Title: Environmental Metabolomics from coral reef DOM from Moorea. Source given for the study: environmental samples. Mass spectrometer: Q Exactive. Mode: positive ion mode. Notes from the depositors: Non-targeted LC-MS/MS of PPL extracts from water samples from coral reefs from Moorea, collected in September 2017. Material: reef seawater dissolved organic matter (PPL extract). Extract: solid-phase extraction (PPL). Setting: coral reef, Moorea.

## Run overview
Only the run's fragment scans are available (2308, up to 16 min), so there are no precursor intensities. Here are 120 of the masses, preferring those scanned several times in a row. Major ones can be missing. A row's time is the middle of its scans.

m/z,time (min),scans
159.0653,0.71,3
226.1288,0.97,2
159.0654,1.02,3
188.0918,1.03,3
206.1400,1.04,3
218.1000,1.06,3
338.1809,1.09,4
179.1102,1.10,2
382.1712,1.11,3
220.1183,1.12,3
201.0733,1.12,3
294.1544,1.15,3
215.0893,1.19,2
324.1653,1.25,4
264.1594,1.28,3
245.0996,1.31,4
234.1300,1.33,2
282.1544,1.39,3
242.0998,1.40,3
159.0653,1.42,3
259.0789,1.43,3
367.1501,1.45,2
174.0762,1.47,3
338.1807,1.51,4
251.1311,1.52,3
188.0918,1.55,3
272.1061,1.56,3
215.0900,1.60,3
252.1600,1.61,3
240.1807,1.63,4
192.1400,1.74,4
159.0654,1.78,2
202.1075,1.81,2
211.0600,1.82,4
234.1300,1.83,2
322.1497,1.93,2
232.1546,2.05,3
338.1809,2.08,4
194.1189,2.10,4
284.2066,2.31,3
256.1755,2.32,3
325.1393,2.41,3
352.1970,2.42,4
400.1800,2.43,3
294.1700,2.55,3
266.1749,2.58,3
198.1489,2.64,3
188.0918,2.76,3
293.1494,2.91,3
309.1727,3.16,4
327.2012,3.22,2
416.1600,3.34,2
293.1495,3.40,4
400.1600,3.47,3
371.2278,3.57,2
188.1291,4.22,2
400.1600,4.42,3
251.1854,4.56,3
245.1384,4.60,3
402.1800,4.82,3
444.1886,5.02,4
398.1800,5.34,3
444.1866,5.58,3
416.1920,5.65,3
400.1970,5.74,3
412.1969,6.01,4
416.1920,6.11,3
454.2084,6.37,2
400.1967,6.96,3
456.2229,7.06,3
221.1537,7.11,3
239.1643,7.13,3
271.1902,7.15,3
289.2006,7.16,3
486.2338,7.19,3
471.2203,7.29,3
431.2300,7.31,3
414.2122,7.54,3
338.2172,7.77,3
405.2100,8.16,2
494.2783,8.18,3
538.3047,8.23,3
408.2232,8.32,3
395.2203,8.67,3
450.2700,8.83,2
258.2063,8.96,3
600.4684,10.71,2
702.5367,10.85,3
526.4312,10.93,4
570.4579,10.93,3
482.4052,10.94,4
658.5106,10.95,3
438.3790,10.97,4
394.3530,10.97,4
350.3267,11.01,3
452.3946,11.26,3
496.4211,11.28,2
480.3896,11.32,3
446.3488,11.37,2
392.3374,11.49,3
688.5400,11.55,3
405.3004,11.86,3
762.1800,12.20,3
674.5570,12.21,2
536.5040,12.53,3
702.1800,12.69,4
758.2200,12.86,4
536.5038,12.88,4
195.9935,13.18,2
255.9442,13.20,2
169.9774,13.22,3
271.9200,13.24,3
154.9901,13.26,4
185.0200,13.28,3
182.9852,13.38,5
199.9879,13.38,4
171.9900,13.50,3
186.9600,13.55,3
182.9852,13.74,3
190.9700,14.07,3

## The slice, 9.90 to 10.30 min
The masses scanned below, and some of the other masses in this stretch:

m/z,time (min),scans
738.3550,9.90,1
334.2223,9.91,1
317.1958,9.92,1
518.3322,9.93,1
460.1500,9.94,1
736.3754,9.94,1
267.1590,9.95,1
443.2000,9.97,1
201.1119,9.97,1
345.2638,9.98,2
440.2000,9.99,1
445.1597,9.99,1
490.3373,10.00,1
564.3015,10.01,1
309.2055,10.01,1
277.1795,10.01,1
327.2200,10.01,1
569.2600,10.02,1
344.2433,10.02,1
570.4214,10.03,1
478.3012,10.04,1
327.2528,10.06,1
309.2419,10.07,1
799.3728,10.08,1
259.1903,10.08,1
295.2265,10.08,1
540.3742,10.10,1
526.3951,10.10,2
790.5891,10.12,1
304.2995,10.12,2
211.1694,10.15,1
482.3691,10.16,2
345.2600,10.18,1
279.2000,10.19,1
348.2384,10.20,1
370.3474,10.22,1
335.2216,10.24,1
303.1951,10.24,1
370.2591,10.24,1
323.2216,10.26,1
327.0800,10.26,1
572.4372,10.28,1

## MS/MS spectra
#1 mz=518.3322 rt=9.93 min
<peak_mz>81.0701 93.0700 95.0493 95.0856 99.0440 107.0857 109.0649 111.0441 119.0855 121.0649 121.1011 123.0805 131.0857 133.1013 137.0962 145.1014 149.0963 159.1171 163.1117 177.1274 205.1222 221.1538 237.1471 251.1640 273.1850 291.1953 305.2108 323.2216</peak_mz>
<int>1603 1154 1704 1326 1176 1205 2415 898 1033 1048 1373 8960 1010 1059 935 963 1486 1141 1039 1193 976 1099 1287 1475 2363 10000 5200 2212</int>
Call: Assigned ions: 323.2216 C19H31O4+, 273.1850 C18H25O2+, 123.0805 C8H11O+, 109.0649 C7H9O+, 95.0493 C6H7O+, 81.0701 C6H9+. Likely formula C26H44O9 ([M+NH4]+, ion C26H48NO9+).

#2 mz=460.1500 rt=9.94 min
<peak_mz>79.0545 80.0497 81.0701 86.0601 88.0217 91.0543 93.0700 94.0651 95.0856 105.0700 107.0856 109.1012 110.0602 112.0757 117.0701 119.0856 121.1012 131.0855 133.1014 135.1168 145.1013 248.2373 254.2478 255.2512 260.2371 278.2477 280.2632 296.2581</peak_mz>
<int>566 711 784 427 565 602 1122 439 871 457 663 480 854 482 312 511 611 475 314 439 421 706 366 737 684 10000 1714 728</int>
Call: Low-mass fragments fit 110.0602 C6H8NO+, 95.0856 C7H11+, 93.0700 C7H9+, 81.0701 C6H9+, 80.0497 C5H6N+. Formula: undetermined. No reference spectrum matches.

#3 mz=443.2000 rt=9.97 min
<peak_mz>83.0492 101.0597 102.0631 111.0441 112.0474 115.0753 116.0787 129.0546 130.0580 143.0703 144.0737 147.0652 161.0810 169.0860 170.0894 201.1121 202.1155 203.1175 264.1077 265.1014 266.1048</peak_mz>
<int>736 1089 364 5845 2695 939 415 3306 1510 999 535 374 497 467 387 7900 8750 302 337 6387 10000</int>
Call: Low-mass fragments fit 143.0703 C7H11O3+, 129.0546 C6H9O3+, 115.0753 C6H11O2+, 111.0441 C6H7O2+, 101.0597 C5H9O2+. Formula: undetermined. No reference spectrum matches.

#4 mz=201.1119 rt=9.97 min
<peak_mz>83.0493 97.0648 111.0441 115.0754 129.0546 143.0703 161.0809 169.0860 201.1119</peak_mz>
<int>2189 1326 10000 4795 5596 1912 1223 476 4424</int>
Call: Ion formula C10H17O4+; adduct and structure open.

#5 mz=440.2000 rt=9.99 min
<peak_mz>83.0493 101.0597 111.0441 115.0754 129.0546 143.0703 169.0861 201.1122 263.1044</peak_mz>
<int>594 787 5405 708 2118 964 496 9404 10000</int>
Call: Low-mass fragments fit 143.0703 C7H11O3+, 129.0546 C6H9O3+, 115.0754 C6H11O2+, 111.0441 C6H7O2+, 101.0597 C5H9O2+. Formula: undetermined. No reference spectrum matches.

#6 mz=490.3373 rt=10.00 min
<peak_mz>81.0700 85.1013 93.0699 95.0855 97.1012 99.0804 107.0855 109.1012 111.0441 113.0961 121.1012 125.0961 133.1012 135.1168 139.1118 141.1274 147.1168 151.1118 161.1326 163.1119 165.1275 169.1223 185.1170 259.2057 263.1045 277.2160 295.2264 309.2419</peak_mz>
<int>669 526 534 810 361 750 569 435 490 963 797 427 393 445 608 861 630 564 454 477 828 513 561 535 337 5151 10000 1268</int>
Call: Formula candidates: C25H48NO8+, score 0.65. Under C25H48NO8+: fragments: 309.2419 C19H33O3+, 295.2264 C18H31O3+, 165.1275 C11H17O+, 141.1274 C9H17O+, 113.0961 C7H13O+, 95.0855 C7H11+. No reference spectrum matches.

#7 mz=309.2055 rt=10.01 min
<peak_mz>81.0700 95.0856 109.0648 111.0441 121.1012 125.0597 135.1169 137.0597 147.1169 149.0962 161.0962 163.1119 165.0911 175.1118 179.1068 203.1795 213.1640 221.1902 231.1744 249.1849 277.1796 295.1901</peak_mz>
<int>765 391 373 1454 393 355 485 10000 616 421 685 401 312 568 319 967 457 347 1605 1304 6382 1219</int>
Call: Neutral losses: CH4O to 277.1796, C2H4O2 to 249.1849. Likely formula C18H28O4 ([M+H]+, ion C18H29O4+).

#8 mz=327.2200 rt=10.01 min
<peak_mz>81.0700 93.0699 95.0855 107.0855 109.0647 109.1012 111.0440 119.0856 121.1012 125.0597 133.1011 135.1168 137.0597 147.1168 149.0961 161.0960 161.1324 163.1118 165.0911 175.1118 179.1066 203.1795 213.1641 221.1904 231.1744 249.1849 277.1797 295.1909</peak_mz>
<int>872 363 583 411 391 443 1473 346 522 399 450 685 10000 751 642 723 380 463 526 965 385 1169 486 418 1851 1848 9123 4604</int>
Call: Low-mass fragments fit 149.0961 C10H13O+, 147.1168 C11H15+, 135.1168 C10H15+, 111.0440 C6H7O2+, 81.0700 C6H9+. Formula: undetermined. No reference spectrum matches.

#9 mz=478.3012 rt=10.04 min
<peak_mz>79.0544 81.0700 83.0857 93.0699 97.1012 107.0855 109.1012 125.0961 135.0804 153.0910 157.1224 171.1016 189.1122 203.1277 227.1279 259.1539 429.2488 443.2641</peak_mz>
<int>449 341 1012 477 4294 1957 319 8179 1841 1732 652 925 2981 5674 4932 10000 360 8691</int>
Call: Neutral losses: H2O + NH3 to 443.2641. Fragments: 443.2641 C23H39O8+, 259.1539 C13H23O5+, 203.1277 C10H19O4+, 125.0961 C8H13O+. Ion formula probably C23H44NO9+.

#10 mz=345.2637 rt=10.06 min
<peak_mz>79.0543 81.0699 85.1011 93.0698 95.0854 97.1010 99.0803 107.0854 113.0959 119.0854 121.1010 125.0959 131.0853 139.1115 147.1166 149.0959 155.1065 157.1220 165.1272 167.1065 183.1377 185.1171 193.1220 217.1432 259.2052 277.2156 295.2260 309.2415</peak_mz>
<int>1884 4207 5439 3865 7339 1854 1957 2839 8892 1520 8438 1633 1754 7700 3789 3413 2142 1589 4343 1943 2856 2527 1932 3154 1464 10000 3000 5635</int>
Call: Neutral losses: 2 H2O to 309.2415. A weak lead: FA 18:1;O3 methyl ester, C19H36O5, [M+H]+.

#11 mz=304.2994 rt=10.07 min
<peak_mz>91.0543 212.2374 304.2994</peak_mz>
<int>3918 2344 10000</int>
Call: Benzododecinium, CCCCCCCCCCCC[N+](C)(C)Cc1ccccc1 or a close isomer (C21H38N, [M]+). Class: Benzene and substituted derivatives.

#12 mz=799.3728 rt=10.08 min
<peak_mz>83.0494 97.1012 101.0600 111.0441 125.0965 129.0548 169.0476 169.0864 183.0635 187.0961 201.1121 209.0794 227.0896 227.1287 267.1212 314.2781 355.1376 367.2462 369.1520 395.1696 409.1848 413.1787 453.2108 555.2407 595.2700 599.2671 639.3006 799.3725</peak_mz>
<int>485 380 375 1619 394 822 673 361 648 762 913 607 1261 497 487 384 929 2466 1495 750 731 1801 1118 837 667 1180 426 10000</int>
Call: Assigned product ions: 413.1787 C18H30NaO9+, 367.2462 C19H36NaO5+, 111.0441 C6H7O2+. Likely formula C37H60O17 ([M+Na]+, ion C37H60NaO17+).

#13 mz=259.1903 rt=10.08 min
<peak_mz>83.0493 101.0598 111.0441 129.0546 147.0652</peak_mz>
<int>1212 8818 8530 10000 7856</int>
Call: Likely Mono(2-ethylhexyl) adipate, CCCCC(CC)COC(=O)CCCCC(=O)O or a close isomer (C14H26O4, [M+H]+). Class: Fatty Acyls.
Candidates for C14H26O4 [M+H]+, with the chance of each:
  Mono(2-ethylhexyl) adipate, CCCCC(CC)COC(=O)CCCCC(=O)O: 20%
  Diisobutyl adipate, CC(C)COC(=O)CCCCC(=O)OCC(C)C: 4%
  something else: 76%

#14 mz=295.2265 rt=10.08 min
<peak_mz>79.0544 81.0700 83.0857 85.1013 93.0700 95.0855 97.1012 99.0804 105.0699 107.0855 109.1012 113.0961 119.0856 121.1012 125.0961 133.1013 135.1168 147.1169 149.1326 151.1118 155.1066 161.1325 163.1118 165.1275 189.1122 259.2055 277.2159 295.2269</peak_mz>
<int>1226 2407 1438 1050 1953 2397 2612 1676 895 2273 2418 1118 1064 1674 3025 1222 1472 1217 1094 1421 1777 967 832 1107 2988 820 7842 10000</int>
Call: Peaks explained: 277.2159 C18H29O2+, 125.0961 C8H13O+. Ion formula C18H31O3+; adduct and structure open.

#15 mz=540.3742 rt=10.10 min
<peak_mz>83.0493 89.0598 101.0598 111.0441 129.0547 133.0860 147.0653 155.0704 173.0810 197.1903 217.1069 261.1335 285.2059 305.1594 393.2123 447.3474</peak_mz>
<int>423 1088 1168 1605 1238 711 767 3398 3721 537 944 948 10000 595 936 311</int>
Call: Ion formula probably C26H54NO10+.

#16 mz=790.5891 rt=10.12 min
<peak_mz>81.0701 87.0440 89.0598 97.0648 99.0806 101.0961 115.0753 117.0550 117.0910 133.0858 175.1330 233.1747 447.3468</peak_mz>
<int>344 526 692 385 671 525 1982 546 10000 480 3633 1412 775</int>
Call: Assigned ions: 175.1330 C9H19O3+, 117.0910 C6H13O2+, 115.0753 C6H11O2+. Likely CC(O)COC(C)COC(C)COC(C)COC(C)COC(C)COC(C)COC(C)COC(C)COC(C)COC(C)COC(C)COC(C)CO (C39H80O14, [M+NH4]+). Class: Organooxygen compounds.
Candidates for C39H80O14 [M+NH4]+, with the chance of each:
  CC(O)COC(C)COC(C)COC(C)COC(C)COC(C)COC(C)COC(C)COC(C)COC(C)COC(C)COC(C)COC(C)CO: 76%
  something else: 24%

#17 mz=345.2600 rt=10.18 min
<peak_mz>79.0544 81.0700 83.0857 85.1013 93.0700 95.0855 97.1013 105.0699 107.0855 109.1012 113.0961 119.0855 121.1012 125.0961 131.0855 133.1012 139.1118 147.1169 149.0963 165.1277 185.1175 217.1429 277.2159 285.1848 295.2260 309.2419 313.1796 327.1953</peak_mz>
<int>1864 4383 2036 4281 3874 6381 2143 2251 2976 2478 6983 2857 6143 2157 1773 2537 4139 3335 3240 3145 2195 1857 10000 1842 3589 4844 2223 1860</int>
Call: Low-mass fragments fit 121.1012 C9H13+, 113.0961 C7H13O+, 95.0855 C7H11+, 85.1013 C6H13+, 81.0700 C6H9+. Formula: undetermined. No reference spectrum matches.

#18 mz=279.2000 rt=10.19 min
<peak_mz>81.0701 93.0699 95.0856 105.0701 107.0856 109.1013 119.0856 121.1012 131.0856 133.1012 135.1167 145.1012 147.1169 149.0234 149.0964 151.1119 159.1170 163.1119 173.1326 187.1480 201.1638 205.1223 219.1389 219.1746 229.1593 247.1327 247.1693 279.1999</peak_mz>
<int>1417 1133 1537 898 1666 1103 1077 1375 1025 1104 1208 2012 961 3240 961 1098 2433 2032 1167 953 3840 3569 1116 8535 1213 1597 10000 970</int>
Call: Formula: undetermined. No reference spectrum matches.

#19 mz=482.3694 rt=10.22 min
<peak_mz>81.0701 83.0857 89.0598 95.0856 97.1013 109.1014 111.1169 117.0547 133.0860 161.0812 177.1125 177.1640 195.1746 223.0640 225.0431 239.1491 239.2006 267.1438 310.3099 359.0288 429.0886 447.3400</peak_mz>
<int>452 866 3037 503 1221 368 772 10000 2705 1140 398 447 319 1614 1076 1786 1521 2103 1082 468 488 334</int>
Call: Likely formula C24H48O8 ([M+NH4]+, ion C24H52NO8+).

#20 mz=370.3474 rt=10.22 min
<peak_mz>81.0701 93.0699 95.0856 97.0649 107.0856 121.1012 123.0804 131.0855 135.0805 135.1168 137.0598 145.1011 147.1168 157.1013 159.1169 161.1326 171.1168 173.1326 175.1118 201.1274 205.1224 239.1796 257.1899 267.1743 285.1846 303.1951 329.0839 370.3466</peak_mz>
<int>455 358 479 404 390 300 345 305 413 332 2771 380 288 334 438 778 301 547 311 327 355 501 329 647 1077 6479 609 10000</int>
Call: Low-mass fragments fit 173.1326 C13H17+, 161.1326 C12H17+, 159.1169 C12H15+, 95.0856 C7H11+, 81.0701 C6H9+. Formula: undetermined. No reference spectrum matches.

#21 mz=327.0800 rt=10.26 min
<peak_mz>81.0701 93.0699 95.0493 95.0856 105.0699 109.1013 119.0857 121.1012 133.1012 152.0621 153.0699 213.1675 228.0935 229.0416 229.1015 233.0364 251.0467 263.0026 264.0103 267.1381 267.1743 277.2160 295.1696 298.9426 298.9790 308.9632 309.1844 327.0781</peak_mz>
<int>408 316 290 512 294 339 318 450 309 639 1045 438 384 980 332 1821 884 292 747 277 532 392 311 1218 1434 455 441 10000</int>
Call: Low-mass fragments fit 121.1012 C9H13+, 119.0857 C9H11+, 109.1013 C8H13+, 95.0856 C7H11+, 81.0701 C6H9+. Formula: undetermined. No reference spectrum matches.

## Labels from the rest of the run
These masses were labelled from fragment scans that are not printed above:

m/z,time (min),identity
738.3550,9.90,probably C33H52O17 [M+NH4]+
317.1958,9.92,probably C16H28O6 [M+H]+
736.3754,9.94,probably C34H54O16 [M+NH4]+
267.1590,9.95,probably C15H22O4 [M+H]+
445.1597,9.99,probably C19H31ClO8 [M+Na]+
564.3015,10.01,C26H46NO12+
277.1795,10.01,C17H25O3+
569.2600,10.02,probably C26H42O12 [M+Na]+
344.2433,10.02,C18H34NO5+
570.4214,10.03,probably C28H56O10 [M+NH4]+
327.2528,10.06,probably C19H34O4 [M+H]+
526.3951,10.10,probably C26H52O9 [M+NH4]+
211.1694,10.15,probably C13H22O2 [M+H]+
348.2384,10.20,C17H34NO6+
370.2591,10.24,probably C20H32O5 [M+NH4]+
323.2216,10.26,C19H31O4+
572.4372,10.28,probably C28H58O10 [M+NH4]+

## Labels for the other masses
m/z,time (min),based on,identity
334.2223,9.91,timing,probably [M+NH4]+ of the molecule that gives 317.1958 (C16H28O6)
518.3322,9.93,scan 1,probably C26H44O9 [M+NH4]+
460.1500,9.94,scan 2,unknown
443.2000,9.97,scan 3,unknown
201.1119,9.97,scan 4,C10H17O4+
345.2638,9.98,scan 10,"tentatively FA 18:1;O3 methyl ester, C19H36O5 [M+H]+"
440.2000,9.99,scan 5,unknown
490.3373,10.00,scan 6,unknown
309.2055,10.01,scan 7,probably C18H28O4 [M+H]+
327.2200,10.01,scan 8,unknown
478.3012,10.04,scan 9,tentatively C23H44NO9+
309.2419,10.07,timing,probably [M+H-H2O]+ of the molecule that gives 327.2528 (C19H34O4)
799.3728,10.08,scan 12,probably C37H60O17 [M+Na]+
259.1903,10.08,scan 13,"likely Mono(2-ethylhexyl) adipate or an isomer, C14H26O4 [M+H]+, usually a lab contaminant"
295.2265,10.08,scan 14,C18H31O3+
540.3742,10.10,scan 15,tentatively C26H54NO10+
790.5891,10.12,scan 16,"likely CC(O)COC(C)COC(C)COC(C)COC(C)COC(C)COC(C)COC(C)COC(C)COC(C)COC(C)COC(C)COC(C)CO, C39H80O14 [M+NH4]+, usually a lab contaminant"
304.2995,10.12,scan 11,"Benzododecinium or an isomer, C21H38N [M]+, usually a lab contaminant"
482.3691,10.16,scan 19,probably C24H48O8 [M+NH4]+
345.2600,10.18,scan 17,unknown
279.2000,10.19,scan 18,unknown
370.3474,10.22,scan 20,unknown
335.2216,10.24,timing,probably [M+H-H2O]+ of the molecule that gives 370.2591 (C20H32O5)
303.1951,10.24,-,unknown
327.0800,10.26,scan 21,unknown

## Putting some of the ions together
- At 9.92 min, 2 masses probably come from one molecule, C16H28O6: 317.1958 [M+H]+ and 334.2223 [M+NH4]+.
- At 10.06 min, 2 masses probably come from one molecule, C19H34O4: 327.2528 [M+H]+ and 309.2419 [M+H-H2O]+.
- At 10.24 min, 2 masses probably come from one molecule, C20H32O5: 370.2591 [M+NH4]+ and 335.2216 [M+H-H2O]+.